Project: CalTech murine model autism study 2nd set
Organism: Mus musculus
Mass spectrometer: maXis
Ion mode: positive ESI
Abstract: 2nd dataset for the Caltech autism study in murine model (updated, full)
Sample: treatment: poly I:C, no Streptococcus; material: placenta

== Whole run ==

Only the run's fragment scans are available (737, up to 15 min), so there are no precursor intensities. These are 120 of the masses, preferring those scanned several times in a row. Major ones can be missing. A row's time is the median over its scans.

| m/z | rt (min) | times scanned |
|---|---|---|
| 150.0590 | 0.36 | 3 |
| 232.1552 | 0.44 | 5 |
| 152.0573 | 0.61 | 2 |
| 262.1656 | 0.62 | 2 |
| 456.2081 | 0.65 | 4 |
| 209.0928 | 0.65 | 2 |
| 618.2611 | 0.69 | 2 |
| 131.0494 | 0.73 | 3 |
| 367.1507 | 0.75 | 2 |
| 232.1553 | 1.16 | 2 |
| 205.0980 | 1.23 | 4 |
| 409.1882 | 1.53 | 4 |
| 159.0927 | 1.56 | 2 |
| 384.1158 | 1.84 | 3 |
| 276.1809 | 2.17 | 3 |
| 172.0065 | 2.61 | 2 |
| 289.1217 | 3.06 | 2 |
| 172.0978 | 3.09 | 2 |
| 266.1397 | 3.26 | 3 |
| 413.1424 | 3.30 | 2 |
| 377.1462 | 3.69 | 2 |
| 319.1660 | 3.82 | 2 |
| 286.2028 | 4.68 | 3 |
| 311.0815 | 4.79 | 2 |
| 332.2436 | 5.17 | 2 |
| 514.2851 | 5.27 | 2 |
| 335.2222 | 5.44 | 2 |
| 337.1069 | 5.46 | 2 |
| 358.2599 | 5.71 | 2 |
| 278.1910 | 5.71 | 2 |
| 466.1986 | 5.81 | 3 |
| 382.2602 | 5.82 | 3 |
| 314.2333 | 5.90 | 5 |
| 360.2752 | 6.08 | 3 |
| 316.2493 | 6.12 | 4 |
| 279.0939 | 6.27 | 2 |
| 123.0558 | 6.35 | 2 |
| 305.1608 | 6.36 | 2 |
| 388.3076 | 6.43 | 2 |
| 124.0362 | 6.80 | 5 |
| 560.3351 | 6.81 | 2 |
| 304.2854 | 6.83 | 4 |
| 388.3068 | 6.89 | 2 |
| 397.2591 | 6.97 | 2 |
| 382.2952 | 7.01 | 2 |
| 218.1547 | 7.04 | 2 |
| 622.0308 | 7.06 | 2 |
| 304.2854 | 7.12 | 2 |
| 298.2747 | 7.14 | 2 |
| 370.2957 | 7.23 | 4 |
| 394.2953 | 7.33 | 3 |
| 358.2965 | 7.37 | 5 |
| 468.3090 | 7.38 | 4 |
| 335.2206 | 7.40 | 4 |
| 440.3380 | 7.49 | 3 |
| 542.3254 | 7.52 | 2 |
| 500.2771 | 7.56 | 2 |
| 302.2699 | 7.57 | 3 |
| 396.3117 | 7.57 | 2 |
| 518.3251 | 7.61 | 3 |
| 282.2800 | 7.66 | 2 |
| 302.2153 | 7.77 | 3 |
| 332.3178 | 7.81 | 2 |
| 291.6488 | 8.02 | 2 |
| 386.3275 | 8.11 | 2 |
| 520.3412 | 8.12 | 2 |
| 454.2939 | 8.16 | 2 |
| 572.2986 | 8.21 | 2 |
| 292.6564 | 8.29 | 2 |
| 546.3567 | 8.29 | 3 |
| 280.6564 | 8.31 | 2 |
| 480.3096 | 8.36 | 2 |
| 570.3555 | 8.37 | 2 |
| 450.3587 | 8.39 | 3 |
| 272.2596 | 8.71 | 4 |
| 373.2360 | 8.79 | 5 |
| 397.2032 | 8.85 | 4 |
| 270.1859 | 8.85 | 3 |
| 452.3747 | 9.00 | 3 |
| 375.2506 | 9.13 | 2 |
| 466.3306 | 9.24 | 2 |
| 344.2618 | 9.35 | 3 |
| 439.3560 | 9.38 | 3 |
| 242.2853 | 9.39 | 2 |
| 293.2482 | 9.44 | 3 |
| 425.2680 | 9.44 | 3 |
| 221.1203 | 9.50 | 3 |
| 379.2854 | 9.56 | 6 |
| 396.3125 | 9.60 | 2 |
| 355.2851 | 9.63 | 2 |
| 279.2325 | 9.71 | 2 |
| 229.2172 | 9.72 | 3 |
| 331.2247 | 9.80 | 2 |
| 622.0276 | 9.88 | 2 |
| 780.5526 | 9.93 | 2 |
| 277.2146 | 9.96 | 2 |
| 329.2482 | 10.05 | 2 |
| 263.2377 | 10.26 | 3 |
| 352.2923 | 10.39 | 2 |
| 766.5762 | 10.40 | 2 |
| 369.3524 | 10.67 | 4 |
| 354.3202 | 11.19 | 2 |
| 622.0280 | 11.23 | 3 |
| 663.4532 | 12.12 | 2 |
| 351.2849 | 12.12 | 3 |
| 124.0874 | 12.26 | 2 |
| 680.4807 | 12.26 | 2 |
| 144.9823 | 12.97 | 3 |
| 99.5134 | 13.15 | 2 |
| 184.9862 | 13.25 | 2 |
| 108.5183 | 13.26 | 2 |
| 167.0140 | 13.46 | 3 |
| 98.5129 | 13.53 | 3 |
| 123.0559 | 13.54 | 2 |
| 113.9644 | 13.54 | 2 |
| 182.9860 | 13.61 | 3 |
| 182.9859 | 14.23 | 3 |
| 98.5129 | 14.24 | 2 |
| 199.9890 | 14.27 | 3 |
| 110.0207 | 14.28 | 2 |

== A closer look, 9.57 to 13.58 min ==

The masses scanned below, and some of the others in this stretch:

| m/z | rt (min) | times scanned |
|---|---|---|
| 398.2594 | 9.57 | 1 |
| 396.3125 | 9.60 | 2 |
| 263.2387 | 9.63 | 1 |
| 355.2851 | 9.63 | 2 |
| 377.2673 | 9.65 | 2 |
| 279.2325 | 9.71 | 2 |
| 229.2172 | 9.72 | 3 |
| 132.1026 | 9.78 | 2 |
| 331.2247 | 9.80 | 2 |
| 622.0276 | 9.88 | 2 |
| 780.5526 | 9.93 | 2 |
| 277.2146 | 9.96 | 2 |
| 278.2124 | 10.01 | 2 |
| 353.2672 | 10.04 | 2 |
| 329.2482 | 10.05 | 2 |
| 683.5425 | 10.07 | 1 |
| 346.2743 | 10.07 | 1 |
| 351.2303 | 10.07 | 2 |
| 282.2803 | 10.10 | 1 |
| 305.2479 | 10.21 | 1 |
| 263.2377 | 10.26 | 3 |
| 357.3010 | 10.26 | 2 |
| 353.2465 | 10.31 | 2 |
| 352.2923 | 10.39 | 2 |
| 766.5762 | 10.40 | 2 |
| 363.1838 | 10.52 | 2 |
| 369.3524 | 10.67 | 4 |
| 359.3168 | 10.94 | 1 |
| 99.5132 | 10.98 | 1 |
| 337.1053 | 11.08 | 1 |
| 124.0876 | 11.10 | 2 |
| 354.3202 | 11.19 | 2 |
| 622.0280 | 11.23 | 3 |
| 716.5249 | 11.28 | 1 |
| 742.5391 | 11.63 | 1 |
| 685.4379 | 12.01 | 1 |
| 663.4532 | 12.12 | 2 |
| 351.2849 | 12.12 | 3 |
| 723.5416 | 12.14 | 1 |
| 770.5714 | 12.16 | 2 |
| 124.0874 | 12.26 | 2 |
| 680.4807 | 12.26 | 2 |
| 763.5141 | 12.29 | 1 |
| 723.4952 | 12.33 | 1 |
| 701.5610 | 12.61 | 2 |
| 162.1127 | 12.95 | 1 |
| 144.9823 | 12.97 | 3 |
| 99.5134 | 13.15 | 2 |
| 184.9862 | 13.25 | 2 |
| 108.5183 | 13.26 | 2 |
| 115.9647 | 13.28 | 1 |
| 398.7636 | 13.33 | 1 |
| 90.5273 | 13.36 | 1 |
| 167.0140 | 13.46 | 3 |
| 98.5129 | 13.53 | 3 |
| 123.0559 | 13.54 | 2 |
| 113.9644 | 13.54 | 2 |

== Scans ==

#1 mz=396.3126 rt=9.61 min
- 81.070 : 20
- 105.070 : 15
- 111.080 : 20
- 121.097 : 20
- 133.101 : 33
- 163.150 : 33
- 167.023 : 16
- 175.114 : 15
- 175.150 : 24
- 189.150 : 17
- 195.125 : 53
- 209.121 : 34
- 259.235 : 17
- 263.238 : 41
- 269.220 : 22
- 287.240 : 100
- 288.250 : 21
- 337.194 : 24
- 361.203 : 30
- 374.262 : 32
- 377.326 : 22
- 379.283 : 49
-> Fragments with one fitting formula: 105.070 C8H9+, 81.070 C6H9+. Formula: undetermined. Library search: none.

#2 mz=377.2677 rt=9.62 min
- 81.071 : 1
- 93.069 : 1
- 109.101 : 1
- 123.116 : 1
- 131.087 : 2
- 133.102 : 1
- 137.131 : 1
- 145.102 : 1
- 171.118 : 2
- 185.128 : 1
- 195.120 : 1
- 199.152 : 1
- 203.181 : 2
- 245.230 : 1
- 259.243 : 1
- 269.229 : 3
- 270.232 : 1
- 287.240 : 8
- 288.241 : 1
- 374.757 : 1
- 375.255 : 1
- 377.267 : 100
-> The ion is C21H38NaO4+. This ion alone may not settle the call.

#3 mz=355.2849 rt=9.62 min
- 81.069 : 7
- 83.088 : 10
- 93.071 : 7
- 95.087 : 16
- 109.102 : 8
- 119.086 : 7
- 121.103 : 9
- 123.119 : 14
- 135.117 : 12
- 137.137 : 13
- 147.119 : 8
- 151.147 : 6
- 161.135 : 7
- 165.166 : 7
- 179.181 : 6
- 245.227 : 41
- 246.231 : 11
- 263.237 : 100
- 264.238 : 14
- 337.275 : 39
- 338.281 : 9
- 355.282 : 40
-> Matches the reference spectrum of MG 18:2: C21H38O4, ion [M+H]+. Double-bond position and branching are not determined.
Peaks: 337.275 C21H37O3+ (H2O lost); 263.237 C18H31O+ (C3H8O3 lost); 245.227 C18H29+; 179.181 C13H23+; 165.166 C12H21+; 135.117 C10H15+; 119.086 C9H11+; 109.102 C8H13+; 93.071 C7H9+

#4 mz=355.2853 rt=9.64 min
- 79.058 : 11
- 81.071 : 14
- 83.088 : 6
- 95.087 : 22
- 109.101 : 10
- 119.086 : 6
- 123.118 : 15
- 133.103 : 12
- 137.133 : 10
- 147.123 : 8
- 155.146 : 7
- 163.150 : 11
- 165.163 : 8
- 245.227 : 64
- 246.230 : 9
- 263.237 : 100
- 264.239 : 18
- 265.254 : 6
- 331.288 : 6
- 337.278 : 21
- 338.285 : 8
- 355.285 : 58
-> The ion is C21H39O4+.

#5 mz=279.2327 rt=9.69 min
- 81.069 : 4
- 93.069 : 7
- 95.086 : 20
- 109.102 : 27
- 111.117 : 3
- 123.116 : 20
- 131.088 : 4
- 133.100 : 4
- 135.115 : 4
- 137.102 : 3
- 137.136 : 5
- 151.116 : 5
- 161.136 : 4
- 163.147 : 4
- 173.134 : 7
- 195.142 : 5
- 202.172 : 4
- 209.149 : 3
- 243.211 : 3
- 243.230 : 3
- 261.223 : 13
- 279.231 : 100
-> Neutral losses: H2O to 261.223. Fragments with one fitting formula: 109.102 C8H13+, 95.086 C7H11+. Formula: undetermined. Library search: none.

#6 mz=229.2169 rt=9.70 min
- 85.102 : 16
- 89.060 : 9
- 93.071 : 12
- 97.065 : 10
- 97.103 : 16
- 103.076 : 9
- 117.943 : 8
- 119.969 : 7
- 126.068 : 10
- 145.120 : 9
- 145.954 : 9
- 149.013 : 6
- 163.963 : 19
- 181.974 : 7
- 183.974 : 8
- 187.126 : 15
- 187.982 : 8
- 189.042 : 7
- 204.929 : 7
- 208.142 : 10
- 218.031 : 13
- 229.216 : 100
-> Fragments with one fitting formula: 103.076 C5H11O2+, 89.060 C4H9O2+, 85.102 C6H13+. Formula: undetermined. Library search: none.

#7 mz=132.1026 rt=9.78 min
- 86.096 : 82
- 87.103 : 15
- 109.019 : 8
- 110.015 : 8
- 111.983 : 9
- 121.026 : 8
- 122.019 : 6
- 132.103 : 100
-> C6H14NO2+; most likely C6H13NO2 as [M+H]+. No structure assigned. A better scan would help confirm this.
Peaks: 132.103 C6H14NO2+ (precursor); 86.096 C5H12N+ (CH2O2 lost)
Ranked candidates for C6H13NO2 [M+H]+: 2-(propylamino)propanoic acid, CCCNC(C)C(=O)O 8%; Leucine, CC(C)CC(N)C(=O)O 7%; other 85%

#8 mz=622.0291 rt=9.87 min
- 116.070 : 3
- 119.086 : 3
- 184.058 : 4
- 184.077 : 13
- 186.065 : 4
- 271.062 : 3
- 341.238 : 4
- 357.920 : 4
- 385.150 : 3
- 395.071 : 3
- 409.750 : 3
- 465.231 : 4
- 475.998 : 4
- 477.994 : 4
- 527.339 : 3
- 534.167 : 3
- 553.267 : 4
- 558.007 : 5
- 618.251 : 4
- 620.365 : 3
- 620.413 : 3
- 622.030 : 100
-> Fragments with one fitting formula: 119.086 C9H11+. Formula: undetermined. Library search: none.

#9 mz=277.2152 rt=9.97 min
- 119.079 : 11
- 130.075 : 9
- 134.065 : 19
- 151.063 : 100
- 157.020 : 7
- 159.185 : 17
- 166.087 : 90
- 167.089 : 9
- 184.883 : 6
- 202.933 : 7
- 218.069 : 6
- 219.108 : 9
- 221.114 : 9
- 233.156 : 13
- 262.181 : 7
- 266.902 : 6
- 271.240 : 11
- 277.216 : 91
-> Best ion formula, uncertain: C16H30NaO2+. This ion alone may not settle the call. Much of the strong signal is not assigned to this ion.

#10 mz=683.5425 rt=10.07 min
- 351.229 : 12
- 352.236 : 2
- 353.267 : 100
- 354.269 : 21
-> The ion is C38H76NaO8+.
Peaks: 353.267 C19H38NaO4+

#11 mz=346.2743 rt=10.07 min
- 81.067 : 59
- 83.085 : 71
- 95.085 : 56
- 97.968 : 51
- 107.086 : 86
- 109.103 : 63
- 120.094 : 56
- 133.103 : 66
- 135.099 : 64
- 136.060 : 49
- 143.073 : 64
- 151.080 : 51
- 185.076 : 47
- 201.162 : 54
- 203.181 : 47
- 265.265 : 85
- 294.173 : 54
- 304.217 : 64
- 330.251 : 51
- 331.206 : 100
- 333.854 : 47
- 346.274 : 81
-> Best ion formula, uncertain: C22H36NO2+. Much of the strong signal is not assigned to this ion.

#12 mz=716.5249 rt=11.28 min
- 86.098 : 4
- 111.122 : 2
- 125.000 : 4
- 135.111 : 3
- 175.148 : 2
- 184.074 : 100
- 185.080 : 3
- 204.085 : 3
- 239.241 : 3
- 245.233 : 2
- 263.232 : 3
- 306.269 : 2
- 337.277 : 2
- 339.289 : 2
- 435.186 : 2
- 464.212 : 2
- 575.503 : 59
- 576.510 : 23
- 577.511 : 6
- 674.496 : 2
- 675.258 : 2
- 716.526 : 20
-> The ion is C39H75NO8P+. Class: Glycerophospholipids. A better scan would help confirm this.
Peaks: 716.526 C39H75NO8P+ (precursor); 184.074 C5H15NO4P+; 125.000 C2H6O4P+

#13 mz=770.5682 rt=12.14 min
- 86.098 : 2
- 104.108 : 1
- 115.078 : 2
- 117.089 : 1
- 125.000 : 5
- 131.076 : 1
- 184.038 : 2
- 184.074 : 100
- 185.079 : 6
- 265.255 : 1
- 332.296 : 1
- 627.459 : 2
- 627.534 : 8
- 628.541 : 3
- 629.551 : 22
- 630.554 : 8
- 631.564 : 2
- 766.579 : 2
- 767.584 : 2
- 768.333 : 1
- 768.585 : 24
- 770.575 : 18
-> Formula only (level 4): ion C43H81NO8P+; adduct uncertain.
Peaks: 770.575 C43H81NO8P+ (precursor); 184.074 C5H15NO4P+; 125.000 C2H6O4P+

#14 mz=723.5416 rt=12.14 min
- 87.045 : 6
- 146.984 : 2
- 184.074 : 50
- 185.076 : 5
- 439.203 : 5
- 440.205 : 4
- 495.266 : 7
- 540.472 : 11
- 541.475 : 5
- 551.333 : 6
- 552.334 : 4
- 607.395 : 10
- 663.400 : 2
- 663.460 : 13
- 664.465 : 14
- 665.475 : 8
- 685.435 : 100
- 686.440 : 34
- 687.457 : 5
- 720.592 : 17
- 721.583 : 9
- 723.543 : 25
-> Best ion formula, uncertain: C39H77N2NaO6P+. Much of the strong signal is not assigned to this ion.

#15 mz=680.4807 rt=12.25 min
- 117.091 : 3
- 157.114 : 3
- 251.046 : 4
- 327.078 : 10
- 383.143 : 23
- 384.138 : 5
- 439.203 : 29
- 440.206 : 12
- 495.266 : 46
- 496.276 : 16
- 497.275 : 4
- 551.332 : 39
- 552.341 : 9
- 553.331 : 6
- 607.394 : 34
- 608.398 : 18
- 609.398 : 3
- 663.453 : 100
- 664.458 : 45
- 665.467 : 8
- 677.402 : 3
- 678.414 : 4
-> Best ion formula, uncertain: C42H67NO4P+.

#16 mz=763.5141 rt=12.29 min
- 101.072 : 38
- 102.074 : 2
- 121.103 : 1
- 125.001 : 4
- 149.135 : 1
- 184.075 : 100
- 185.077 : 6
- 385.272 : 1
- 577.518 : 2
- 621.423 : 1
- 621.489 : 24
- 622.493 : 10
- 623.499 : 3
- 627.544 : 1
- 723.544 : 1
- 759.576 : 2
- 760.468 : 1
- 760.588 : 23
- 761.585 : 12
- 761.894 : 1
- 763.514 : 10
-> Best ion formula, uncertain: C43H73NO8P+. The selected precursor is its M+1 isotope peak.

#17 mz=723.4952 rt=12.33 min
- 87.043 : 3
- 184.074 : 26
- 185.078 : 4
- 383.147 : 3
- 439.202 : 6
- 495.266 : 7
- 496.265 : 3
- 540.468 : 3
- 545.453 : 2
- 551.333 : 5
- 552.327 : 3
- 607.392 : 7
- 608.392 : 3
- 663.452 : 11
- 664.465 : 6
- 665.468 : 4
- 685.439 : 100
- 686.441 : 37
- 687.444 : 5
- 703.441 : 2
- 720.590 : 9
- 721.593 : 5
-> Best ion formula, uncertain: C39H73NaO8P+. This ion alone may not settle the call. Much of the strong signal is not assigned to this ion.

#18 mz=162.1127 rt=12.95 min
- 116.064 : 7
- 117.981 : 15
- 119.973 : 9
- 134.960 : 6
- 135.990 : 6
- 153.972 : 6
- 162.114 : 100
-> Best ion formula, uncertain: C7H16NO3+.

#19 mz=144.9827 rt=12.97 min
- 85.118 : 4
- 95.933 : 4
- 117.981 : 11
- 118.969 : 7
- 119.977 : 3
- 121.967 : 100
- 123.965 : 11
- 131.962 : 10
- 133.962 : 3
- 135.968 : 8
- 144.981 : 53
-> Likely inorganic or metal-containing ion.

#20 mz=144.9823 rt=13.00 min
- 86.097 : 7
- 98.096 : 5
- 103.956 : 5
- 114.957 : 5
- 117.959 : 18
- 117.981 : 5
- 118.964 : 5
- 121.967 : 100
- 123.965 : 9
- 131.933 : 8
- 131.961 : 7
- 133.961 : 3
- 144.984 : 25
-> Likely inorganic or metal-containing ion.

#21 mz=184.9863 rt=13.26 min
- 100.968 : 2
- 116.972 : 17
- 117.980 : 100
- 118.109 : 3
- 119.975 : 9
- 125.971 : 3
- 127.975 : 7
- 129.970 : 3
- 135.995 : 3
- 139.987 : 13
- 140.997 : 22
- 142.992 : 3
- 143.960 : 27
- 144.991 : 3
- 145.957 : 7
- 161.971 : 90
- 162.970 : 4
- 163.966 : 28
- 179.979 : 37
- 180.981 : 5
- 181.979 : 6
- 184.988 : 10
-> Likely inorganic or metal-containing ion.

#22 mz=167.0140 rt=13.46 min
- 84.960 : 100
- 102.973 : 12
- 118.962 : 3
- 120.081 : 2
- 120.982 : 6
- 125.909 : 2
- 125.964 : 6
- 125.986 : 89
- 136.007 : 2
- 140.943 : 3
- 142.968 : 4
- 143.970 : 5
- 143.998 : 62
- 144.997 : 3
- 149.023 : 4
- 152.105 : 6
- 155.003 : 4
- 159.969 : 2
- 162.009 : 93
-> Likely inorganic or metal-containing ion.

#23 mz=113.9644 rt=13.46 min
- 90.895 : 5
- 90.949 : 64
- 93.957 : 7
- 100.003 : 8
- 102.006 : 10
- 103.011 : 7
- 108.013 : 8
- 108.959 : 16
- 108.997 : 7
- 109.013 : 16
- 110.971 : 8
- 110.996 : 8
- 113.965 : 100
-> Likely iron adduct ion: FeC2H4NO+. A better scan would help confirm this.

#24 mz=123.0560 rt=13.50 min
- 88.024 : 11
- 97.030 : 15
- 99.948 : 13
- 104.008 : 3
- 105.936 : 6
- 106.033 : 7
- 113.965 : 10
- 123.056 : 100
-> Best ion formula, uncertain: C6H7N2O+. A better scan would help confirm this.

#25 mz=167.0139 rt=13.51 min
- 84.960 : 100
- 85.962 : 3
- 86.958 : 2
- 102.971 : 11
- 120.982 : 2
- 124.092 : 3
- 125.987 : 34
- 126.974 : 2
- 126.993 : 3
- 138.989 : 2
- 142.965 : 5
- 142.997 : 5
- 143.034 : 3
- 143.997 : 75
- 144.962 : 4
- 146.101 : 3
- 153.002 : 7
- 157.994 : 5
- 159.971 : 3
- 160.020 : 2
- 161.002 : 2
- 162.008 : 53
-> Likely inorganic or metal-containing ion.

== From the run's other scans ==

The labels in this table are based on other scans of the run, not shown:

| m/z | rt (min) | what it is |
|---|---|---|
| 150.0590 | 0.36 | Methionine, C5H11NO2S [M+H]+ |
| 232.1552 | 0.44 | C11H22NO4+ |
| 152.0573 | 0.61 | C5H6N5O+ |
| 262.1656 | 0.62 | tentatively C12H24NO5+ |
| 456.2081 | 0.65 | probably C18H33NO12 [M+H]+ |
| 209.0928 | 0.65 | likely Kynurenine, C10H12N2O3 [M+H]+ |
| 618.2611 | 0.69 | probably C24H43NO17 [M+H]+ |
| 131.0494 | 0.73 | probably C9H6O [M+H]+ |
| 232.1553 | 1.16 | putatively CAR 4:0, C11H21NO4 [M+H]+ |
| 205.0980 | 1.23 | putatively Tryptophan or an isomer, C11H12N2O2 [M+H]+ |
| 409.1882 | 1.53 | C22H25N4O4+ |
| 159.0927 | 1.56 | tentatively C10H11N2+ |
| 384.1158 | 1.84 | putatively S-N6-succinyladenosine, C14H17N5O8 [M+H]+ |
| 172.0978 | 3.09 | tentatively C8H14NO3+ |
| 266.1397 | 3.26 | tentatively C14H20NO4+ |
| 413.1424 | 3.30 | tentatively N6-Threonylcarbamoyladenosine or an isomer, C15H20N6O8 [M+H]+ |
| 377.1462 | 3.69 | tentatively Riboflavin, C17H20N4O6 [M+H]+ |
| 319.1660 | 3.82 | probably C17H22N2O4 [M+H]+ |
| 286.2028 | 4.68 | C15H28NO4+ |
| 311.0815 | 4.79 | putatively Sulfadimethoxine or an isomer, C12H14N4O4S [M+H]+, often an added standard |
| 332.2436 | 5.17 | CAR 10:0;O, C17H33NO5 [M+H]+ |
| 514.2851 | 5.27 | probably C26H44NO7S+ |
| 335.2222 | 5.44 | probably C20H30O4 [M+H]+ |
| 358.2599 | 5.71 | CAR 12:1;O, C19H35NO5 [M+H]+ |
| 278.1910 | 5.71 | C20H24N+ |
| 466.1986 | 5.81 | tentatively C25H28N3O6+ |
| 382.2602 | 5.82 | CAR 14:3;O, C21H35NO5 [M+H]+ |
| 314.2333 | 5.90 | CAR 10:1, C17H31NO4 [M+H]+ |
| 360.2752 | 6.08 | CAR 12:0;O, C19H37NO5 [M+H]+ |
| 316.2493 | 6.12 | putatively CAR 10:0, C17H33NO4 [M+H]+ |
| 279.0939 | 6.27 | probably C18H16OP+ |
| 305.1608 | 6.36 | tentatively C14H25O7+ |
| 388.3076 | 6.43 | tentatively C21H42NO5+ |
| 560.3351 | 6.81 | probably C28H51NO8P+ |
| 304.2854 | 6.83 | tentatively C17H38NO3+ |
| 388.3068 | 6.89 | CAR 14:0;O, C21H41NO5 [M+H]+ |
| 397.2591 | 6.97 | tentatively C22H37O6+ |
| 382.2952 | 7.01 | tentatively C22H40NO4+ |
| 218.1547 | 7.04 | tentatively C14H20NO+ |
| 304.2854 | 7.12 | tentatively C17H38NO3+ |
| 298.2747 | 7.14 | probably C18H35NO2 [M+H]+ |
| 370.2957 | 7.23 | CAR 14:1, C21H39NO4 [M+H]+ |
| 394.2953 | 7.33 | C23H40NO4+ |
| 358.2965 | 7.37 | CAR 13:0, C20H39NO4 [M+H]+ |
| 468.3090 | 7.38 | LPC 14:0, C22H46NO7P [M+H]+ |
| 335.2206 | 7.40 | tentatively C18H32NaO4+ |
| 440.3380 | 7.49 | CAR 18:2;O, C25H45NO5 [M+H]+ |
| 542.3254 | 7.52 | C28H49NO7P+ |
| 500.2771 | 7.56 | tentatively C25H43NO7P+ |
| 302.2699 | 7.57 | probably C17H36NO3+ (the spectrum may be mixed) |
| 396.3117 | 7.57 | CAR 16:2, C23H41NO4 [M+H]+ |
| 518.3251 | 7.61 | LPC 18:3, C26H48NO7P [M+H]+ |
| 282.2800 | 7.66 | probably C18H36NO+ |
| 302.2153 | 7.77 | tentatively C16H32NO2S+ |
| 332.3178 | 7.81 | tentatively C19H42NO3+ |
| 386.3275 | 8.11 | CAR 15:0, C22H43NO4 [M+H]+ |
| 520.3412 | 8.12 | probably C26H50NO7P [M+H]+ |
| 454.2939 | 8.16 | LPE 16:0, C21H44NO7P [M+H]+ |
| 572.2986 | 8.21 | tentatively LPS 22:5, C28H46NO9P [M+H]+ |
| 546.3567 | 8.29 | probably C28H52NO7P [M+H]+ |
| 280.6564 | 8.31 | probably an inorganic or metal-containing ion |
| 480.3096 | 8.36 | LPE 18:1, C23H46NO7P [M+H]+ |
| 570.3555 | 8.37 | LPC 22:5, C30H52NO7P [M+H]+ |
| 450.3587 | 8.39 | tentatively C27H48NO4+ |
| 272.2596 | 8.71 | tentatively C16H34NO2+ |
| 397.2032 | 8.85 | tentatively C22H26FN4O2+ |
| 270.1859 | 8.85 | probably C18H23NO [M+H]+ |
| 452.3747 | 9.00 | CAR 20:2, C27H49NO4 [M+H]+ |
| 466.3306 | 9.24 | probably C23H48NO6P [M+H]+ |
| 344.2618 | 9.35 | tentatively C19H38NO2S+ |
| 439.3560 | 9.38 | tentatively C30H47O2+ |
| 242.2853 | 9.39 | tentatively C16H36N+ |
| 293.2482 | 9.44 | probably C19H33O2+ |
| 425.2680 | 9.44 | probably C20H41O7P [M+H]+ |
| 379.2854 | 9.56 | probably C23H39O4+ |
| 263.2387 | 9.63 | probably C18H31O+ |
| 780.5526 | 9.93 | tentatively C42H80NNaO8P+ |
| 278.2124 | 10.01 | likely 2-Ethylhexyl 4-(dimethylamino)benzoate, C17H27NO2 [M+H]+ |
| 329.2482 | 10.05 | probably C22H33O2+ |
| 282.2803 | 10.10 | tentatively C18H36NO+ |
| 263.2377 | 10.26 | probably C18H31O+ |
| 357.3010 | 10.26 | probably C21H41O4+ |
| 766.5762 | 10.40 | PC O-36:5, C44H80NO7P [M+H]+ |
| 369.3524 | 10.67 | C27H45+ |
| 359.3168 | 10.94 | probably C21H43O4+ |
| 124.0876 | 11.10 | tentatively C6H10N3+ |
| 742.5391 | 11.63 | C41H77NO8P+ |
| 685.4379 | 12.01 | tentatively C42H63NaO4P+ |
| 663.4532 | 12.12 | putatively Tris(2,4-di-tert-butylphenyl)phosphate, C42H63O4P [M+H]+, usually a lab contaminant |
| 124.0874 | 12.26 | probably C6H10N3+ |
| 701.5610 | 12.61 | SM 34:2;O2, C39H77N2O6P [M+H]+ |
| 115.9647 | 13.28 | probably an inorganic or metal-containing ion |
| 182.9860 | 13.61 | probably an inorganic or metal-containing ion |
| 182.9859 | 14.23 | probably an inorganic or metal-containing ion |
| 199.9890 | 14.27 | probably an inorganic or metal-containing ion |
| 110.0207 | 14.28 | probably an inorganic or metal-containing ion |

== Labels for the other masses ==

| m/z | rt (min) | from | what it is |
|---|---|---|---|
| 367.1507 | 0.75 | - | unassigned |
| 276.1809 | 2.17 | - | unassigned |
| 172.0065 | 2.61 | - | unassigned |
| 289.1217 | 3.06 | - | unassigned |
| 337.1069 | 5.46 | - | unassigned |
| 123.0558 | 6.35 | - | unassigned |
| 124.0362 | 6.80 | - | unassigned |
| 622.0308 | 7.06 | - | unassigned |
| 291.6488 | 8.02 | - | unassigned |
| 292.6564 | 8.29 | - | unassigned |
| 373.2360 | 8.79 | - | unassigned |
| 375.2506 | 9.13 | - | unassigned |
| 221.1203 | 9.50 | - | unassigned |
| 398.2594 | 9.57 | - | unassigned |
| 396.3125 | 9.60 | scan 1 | unassigned |
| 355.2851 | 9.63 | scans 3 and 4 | putatively MG 18:2, C21H38O4 [M+H]+ |
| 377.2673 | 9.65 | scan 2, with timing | probably [M+Na]+ of the molecule that gives 355.2851 (putatively MG 18:2) |
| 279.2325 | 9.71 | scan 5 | unassigned |
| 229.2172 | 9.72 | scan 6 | unassigned |
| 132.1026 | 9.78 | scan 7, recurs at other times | probably C6H13NO2 [M+H]+ (perhaps background, or a peak's tail) |
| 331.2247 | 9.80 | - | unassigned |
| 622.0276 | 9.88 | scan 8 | unassigned |
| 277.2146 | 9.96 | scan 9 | tentatively C16H30NaO2+ (the spectrum may be mixed) |
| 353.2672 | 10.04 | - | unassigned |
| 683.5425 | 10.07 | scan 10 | C38H76NaO8+ |
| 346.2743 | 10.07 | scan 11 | tentatively C22H36NO2+ (the spectrum may be mixed) |
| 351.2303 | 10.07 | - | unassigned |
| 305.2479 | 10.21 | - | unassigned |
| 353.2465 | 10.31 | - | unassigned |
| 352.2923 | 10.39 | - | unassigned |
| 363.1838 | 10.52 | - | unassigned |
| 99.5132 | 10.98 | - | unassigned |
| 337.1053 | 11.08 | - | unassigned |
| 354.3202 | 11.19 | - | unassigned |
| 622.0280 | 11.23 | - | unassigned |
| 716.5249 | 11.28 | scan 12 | probably C39H75NO8P+ |
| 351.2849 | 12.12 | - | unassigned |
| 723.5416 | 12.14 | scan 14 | tentatively C39H77N2NaO6P+ (the spectrum may be mixed) |
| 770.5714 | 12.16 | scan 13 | C43H81NO8P+ |
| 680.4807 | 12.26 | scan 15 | tentatively C42H67NO4P+ |
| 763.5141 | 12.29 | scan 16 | perhaps an isotope peak of C43H73NO8P+ |
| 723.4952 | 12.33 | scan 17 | tentatively C39H73NaO8P+ (the spectrum may be mixed) |
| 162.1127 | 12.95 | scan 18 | tentatively C7H16NO3+ |
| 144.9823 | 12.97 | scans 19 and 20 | probably an inorganic or metal-containing ion |
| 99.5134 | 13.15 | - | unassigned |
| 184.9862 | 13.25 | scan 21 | probably an inorganic or metal-containing ion |
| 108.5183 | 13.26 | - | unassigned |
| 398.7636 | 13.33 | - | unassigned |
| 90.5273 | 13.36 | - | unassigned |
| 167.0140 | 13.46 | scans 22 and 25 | probably an inorganic or metal-containing ion |
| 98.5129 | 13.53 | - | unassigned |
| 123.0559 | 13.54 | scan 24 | tentatively C6H7N2O+ |
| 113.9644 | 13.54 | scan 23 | probably an iron adduct ion |
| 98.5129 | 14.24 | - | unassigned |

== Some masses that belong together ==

- At 9.63 min, 2 masses probably come from one molecule, putatively MG 18:2 (C21H38O4): 355.2851 [M+H]+ and 377.2673 [M+Na]+.